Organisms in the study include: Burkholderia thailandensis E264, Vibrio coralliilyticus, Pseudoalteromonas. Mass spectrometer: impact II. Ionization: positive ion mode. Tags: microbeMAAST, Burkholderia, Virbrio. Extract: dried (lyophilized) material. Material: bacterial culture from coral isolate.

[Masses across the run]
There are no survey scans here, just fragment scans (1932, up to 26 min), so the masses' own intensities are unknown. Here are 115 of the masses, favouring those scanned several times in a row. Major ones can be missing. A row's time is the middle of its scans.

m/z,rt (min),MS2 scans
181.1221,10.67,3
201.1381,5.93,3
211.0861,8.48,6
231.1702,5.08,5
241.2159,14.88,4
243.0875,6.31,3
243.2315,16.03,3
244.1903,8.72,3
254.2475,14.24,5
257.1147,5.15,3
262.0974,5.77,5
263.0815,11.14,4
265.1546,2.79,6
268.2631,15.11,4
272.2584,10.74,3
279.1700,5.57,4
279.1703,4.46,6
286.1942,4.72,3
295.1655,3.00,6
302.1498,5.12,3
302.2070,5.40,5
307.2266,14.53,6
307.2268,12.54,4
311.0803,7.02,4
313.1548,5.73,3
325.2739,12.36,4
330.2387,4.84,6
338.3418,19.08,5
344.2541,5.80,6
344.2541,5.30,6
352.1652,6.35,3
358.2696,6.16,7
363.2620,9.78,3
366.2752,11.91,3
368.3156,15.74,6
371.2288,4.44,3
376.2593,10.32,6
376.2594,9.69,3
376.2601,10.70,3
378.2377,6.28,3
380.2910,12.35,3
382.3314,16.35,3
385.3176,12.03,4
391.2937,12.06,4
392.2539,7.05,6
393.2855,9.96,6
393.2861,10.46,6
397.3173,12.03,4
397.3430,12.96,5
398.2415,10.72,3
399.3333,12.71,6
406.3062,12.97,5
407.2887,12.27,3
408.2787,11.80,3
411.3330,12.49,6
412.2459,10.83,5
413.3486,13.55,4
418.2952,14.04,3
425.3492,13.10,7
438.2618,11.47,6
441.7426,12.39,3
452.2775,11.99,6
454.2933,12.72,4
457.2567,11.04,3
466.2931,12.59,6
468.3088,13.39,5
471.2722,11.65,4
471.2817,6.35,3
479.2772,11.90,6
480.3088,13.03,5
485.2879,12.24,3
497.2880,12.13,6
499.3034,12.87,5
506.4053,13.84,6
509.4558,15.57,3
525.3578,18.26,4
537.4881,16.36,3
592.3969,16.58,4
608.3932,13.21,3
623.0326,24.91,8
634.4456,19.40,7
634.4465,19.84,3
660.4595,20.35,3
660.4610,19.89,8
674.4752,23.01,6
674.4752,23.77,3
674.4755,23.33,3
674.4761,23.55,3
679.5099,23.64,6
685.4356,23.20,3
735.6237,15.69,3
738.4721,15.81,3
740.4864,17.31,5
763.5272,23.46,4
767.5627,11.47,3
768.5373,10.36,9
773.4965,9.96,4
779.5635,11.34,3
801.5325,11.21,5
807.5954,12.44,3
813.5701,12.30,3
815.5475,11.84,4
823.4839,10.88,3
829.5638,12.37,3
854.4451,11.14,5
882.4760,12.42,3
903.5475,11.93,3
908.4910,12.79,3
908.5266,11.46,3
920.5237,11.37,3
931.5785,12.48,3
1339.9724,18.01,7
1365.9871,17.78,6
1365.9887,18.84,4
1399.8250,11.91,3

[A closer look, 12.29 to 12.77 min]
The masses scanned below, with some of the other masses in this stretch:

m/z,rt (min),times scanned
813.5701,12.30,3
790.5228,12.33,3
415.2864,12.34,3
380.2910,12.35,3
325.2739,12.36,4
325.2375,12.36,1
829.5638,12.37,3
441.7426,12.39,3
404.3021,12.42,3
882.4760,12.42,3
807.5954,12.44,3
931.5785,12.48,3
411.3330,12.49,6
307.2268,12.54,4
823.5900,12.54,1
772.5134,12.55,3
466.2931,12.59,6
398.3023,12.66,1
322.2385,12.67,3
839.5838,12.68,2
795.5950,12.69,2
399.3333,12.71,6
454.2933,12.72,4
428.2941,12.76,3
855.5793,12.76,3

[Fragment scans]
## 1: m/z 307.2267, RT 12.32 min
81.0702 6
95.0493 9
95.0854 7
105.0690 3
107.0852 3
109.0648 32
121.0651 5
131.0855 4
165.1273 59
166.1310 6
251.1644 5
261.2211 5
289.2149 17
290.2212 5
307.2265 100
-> The ion is C19H31O3+. Confidence 0.99.
Annotated peaks: 81.0702 C6H9+ | 95.0493 C6H7O+ | 95.0854 C7H11+ | 105.0690 C8H9+ | 107.0852 C8H11+ | 109.0648 C7H9O+ loss of C12H22O2 | 121.0651 C8H9O+ loss of C11H22O2 | 131.0855 C10H11+ loss of C9H20O3 | 165.1273 C11H17O+ loss of C8H14O2 | 251.1644 C15H23O3+ loss of C4H8 | 261.2211 C18H29O+ loss of CH2O2 | 289.2149 C19H29O2+ loss of H2O | 307.2265 C19H31O3+ (precursor)

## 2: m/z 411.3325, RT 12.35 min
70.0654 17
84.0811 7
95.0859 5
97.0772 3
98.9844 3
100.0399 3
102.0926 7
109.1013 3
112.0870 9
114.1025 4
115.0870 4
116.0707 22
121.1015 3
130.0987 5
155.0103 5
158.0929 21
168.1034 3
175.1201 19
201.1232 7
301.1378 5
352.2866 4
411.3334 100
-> A weak lead: FA 16:1 amide of arginine, C22H42N4O3, [M+H]+. Confidence 0.58.
Annotated peaks: 70.0654 C4H8N+ | 84.0811 C5H10N+ | 95.0859 C7H11+ | 100.0399 C4H6NO2+ | 109.1013 C8H13+ | 112.0870 C5H10N3+ | 114.1025 C5H12N3+ | 115.0870 C5H11N2O+ | 116.0707 C5H10NO2+ | 121.1015 C9H13+ | 158.0929 C6H12N3O2+ | 201.1232 C9H17N2O3+ | 411.3334 C22H43N4O3+ (precursor)

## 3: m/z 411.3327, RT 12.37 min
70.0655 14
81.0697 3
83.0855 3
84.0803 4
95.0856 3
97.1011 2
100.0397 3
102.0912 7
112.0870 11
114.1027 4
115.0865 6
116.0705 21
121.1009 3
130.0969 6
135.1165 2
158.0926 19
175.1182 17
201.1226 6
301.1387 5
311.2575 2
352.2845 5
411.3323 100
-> A weak lead: FA 16:1 amide of arginine, C22H42N4O3, [M+H]+. Confidence 0.58.
Annotated peaks: 70.0655 C4H8N+ | 81.0697 C6H9+ | 83.0855 C6H11+ | 84.0803 C5H10N+ | 95.0856 C7H11+ | 97.1011 C7H13+ | 100.0397 C4H6NO2+ | 102.0912 C5H12NO+ | 112.0870 C5H10N3+ | 114.1027 C5H12N3+ | 115.0865 C5H11N2O+ | 116.0705 C5H10NO2+ | 121.1009 C9H13+ | 130.0969 C5H12N3O+ | 135.1165 C10H15+ | 158.0926 C6H12N3O2+ | 175.1182 C6H15N4O2+ | 201.1226 C9H17N2O3+ | 311.2575 C19H35O3+ loss of C3H8N4 | 352.2845 C21H38NO3+ loss of CH5N3 | 411.3323 C22H43N4O3+ (precursor)

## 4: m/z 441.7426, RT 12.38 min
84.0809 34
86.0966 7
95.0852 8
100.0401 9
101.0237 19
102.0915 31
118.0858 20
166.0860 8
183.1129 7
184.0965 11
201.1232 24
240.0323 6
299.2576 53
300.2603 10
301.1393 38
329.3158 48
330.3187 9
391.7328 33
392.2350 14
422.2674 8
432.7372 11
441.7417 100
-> Fragments with one fitting formula: 118.0858 C5H12NO2+, 102.0915 C5H12NO+, 101.0237 C4H5O3+, 100.0401 C4H6NO2+, 95.0852 C7H11+, 86.0966 C5H12N+, 84.0809 C5H10N+. Formula: undetermined. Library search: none.

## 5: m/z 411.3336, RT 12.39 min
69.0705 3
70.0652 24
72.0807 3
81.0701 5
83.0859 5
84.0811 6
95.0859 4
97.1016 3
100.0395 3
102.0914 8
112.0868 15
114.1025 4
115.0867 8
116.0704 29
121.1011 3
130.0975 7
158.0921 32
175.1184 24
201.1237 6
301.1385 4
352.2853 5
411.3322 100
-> A weak lead: FA 16:1 amide of arginine, C22H42N4O3, [M+H]+. Confidence 0.57.
Annotated peaks: 69.0705 C5H9+ | 70.0652 C4H8N+ | 72.0807 C4H10N+ | 81.0701 C6H9+ | 83.0859 C6H11+ | 84.0811 C5H10N+ | 95.0859 C7H11+ | 97.1016 C7H13+ | 100.0395 C4H6NO2+ | 102.0914 C5H12NO+ | 112.0868 C5H10N3+ | 114.1025 C5H12N3+ | 115.0867 C5H11N2O+ | 116.0704 C5H10NO2+ | 121.1011 C9H13+ | 130.0975 C5H12N3O+ | 158.0921 C6H12N3O2+ | 175.1184 C6H15N4O2+ | 201.1237 C9H17N2O3+ | 352.2853 C21H38NO3+ loss of CH5N3 | 411.3322 C22H43N4O3+ (precursor)

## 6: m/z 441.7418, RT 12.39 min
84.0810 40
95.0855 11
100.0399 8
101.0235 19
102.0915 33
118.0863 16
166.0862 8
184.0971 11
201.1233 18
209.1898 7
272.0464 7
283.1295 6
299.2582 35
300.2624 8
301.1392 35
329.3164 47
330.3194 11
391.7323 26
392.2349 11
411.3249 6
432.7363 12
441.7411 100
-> Fragments with one fitting formula: 118.0863 C5H12NO2+, 102.0915 C5H12NO+, 101.0235 C4H5O3+, 100.0399 C4H6NO2+, 95.0855 C7H11+, 84.0810 C5H10N+. Formula: undetermined. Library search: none.

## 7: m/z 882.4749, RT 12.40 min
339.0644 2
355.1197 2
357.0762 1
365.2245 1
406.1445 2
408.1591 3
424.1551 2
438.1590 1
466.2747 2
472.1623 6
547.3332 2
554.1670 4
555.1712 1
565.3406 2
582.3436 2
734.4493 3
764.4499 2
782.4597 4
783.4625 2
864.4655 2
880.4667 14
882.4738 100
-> Precursor loses H2O to 864.4655. Formula: undetermined. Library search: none.

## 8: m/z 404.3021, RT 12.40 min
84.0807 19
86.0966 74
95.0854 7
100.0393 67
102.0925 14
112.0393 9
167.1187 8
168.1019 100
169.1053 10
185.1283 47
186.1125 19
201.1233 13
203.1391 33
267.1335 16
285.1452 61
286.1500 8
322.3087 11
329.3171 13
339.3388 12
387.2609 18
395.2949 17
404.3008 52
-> Fragments with one fitting formula: 167.1187 C9H15N2O+, 112.0393 C5H6NO2+, 100.0393 C4H6NO2+, 95.0854 C7H11+, 86.0966 C5H12N+, 84.0807 C5H10N+. Formula: undetermined. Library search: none.

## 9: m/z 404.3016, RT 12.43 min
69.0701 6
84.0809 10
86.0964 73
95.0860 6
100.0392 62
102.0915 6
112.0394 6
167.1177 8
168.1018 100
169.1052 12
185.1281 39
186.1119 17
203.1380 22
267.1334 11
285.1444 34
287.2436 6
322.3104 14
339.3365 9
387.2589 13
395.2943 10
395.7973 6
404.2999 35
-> Fragments with one fitting formula: 112.0394 C5H6NO2+, 102.0915 C5H12NO+, 100.0392 C4H6NO2+, 95.0860 C7H11+, 86.0964 C5H12N+, 84.0809 C5H10N+, 69.0701 C5H9+. Ranked ion formulas (unconfirmed): C21H42NO6+ 0.15. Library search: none.

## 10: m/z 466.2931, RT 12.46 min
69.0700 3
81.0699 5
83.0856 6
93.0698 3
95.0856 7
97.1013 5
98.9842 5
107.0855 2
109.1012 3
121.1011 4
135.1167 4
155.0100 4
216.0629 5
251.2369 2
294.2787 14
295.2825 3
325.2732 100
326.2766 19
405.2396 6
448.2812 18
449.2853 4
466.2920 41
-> [M+H]+ of LPE 17:1, C22H44NO7P (rule-based lipid annotation).
Annotated peaks: 81.0699 C6H9+ | 83.0856 C6H11+ | 95.0856 C7H11+ | 97.1013 C7H13+ | 98.9842 H4O4P+ | 121.1011 C9H13+ | 216.0629 C5H15NO6P+ | 294.2787 C19H36NO+ loss of C3H9O6P | 325.2732 C20H37O3+ loss of C2H8NO4P | 405.2396 C20H38O6P+ loss of C2H7NO | 448.2812 C22H43NO6P+ loss of H2O | 466.2920 C22H45NO7P+ (precursor)

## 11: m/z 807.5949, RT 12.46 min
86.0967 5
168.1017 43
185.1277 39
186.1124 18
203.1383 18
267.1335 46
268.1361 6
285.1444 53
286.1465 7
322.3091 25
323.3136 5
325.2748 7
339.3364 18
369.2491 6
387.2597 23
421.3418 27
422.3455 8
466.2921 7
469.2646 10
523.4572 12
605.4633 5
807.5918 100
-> Fragments with one fitting formula: 86.0967 C5H12N+. Formula: undetermined. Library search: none.

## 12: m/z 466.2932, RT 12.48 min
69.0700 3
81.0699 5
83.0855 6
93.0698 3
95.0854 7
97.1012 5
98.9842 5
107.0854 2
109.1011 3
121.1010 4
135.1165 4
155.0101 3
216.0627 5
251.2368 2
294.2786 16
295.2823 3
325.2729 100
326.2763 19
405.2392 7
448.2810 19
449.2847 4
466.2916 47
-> [M+H]+ of LPE 17:1, C22H44NO7P (rule-based lipid annotation).
Annotated peaks: 81.0699 C6H9+ | 83.0855 C6H11+ | 95.0854 C7H11+ | 97.1012 C7H13+ | 98.9842 H4O4P+ | 121.1010 C9H13+ | 216.0627 C5H15NO6P+ | 294.2786 C19H36NO+ loss of C3H9O6P | 325.2729 C20H37O3+ loss of C2H8NO4P | 405.2392 C20H38O6P+ loss of C2H7NO | 448.2810 C22H43NO6P+ loss of H2O | 466.2916 C22H45NO7P+ (precursor)

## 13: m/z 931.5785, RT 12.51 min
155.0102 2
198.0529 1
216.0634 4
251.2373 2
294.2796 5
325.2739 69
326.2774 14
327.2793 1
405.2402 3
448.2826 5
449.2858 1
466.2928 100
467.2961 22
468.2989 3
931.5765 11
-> Best ion formula, uncertain: C44H89N2O14P2+. Confidence 0.81. Likely class: Glycerophospholipids.
Annotated peaks: 294.2796 C19H36NO+ | 325.2739 C20H37O3+ | 931.5765 C44H89N2O14P2+ (precursor)

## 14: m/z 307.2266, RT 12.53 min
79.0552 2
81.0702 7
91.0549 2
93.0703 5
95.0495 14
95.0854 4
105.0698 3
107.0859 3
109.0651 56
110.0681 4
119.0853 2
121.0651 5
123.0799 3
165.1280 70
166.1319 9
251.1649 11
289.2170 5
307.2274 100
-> The ion is C19H31O3+. Confidence 1.00.
Annotated peaks: 81.0702 C6H9+ | 93.0703 C7H9+ | 95.0495 C6H7O+ | 95.0854 C7H11+ | 105.0698 C8H9+ | 109.0651 C7H9O+ loss of C12H22O2 | 121.0651 C8H9O+ loss of C11H22O2 | 123.0799 C8H11O+ loss of C11H20O2 | 165.1280 C11H17O+ loss of C8H14O2 | 251.1649 C15H23O3+ loss of C4H8 | 289.2170 C19H29O2+ loss of H2O | 307.2274 C19H31O3+ (precursor)

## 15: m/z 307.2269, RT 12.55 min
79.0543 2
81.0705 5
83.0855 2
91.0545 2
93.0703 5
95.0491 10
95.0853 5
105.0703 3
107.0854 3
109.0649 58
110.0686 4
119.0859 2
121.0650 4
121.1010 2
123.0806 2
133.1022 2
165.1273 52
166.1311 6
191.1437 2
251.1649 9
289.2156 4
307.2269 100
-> The ion is C19H31O3+. Confidence 1.00.
Annotated peaks: 81.0705 C6H9+ | 93.0703 C7H9+ | 95.0491 C6H7O+ | 95.0853 C7H11+ | 105.0703 C8H9+ | 107.0854 C8H11+ | 109.0649 C7H9O+ loss of C12H22O2 | 121.0650 C8H9O+ loss of C11H22O2 | 165.1273 C11H17O+ loss of C8H14O2 | 251.1649 C15H23O3+ loss of C4H8 | 289.2156 C19H29O2+ loss of H2O | 307.2269 C19H31O3+ (precursor)

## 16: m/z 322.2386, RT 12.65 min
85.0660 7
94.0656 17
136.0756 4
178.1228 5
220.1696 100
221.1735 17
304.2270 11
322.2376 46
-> The ion is C19H32NO3+. Confidence 0.98.
Annotated peaks: 94.0656 C6H8N+ | 178.1228 C11H16NO+ loss of C8H16O2 | 220.1696 C14H22NO+ loss of C5H10O2 | 304.2270 C19H30NO2+ loss of H2O | 322.2376 C19H32NO3+ (precursor)

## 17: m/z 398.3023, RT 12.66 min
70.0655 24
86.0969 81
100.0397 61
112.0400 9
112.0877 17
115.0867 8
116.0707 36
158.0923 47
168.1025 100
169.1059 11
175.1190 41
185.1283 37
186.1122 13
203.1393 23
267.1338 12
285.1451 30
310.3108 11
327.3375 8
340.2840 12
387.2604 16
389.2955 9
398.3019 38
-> Fragments with one fitting formula: 168.1025 C9H14NO2+, 158.0923 C6H12N3O2+, 116.0707 C5H10NO2+, 115.0867 C5H11N2O+, 112.0400 C5H6NO2+, 100.0397 C4H6NO2+, 86.0969 C5H12N+, 70.0655 C4H8N+. Formula: undetermined. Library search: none.

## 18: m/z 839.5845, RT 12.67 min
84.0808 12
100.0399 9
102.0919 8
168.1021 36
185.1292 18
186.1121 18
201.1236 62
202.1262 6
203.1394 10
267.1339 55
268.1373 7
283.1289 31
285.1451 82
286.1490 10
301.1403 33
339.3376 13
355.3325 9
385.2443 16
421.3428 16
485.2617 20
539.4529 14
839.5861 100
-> Fragments with one fitting formula: 102.0919 C5H12NO+, 100.0399 C4H6NO2+, 84.0808 C5H10N+. Formula: undetermined. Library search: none.

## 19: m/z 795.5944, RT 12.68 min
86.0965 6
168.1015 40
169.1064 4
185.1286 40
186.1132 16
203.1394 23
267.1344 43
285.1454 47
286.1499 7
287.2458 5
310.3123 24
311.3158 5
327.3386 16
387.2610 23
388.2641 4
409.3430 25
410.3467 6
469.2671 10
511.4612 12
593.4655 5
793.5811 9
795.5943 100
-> Fragments with one fitting formula: 86.0965 C5H12N+. Formula: undetermined. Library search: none.

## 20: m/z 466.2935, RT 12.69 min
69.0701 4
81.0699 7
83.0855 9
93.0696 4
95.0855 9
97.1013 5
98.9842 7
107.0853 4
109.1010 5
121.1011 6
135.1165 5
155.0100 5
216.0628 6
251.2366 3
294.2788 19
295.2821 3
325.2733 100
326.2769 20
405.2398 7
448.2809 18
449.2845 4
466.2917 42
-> Lipid: LPE 17:1 (C22H44NO7P, [M+H]+).
Annotated peaks: 81.0699 C6H9+ | 83.0855 C6H11+ | 95.0855 C7H11+ | 97.1013 C7H13+ | 98.9842 H4O4P+ | 109.1010 C8H13+ | 121.1011 C9H13+ | 135.1165 C10H15+ | 155.0100 C3H8O5P+ | 216.0628 C5H15NO6P+ | 294.2788 C19H36NO+ loss of C3H9O6P | 325.2733 C20H37O3+ loss of C2H8NO4P | 405.2398 C20H38O6P+ loss of C2H7NO | 448.2809 C22H43NO6P+ loss of H2O | 466.2917 C22H45NO7P+ (precursor)

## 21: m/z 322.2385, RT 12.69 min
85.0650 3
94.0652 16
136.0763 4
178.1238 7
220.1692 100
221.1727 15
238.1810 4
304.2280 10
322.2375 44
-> The ion is C19H32NO3+. Confidence 0.98.
Annotated peaks: 94.0652 C6H8N+ | 220.1692 C14H22NO+ loss of C5H10O2 | 304.2280 C19H30NO2+ loss of H2O | 322.2375 C19H32NO3+ (precursor)

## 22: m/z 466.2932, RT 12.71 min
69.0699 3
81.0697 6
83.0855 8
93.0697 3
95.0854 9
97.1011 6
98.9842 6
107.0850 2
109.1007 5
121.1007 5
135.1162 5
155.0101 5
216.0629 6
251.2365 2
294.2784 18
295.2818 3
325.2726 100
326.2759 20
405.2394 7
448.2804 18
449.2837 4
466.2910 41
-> lysophosphatidylethanolamine; LPE 17:1; C22H44NO7P; [M+H]+.
Annotated peaks: 81.0697 C6H9+ | 83.0855 C6H11+ | 95.0854 C7H11+ | 97.1011 C7H13+ | 98.9842 H4O4P+ | 109.1007 C8H13+ | 121.1007 C9H13+ | 135.1162 C10H15+ | 155.0101 C3H8O5P+ | 216.0629 C5H15NO6P+ | 294.2784 C19H36NO+ loss of C3H9O6P | 325.2726 C20H37O3+ loss of C2H8NO4P | 405.2394 C20H38O6P+ loss of C2H7NO | 448.2804 C22H43NO6P+ loss of H2O | 466.2910 C22H45NO7P+ (precursor)

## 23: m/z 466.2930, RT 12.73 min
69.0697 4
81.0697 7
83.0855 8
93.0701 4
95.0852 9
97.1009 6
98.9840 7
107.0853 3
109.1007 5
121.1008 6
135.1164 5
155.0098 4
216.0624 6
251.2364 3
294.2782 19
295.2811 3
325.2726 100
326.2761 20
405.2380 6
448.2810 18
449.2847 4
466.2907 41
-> LPE 17:1, C22H44NO7P, [M+H]+; lysophosphatidylethanolamine by its class-specific fragments.
Annotated peaks: 81.0697 C6H9+ | 83.0855 C6H11+ | 95.0852 C7H11+ | 97.1009 C7H13+ | 98.9840 H4O4P+ | 109.1007 C8H13+ | 121.1008 C9H13+ | 135.1164 C10H15+ | 155.0098 C3H8O5P+ | 216.0624 C5H15NO6P+ | 294.2782 C19H36NO+ loss of C3H9O6P | 325.2726 C20H37O3+ loss of C2H8NO4P | 405.2380 C20H38O6P+ loss of C2H7NO | 448.2810 C22H43NO6P+ loss of H2O | 466.2907 C22H45NO7P+ (precursor)

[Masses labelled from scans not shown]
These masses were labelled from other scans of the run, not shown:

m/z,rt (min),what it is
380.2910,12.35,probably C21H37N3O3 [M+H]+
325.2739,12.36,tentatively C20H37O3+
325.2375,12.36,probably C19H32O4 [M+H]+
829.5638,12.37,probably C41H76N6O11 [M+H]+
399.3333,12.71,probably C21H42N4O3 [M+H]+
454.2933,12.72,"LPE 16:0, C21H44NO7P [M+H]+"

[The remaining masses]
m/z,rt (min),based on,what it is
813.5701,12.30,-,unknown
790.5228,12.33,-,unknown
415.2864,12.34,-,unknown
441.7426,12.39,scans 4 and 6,unknown
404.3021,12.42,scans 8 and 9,unknown
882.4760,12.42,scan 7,unknown
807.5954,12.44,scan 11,unknown
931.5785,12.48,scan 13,tentatively C44H89N2O14P2+
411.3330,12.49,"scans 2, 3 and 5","tentatively FA 16:1 amide of arginine, C22H42N4O3 [M+H]+"
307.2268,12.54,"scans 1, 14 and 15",C19H31O3+
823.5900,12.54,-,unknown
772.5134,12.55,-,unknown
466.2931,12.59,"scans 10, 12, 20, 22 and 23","LPE 17:1, C22H44NO7P [M+H]+"
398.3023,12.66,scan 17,unknown
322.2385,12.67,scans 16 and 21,C19H32NO3+
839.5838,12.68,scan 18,unknown
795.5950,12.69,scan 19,unknown
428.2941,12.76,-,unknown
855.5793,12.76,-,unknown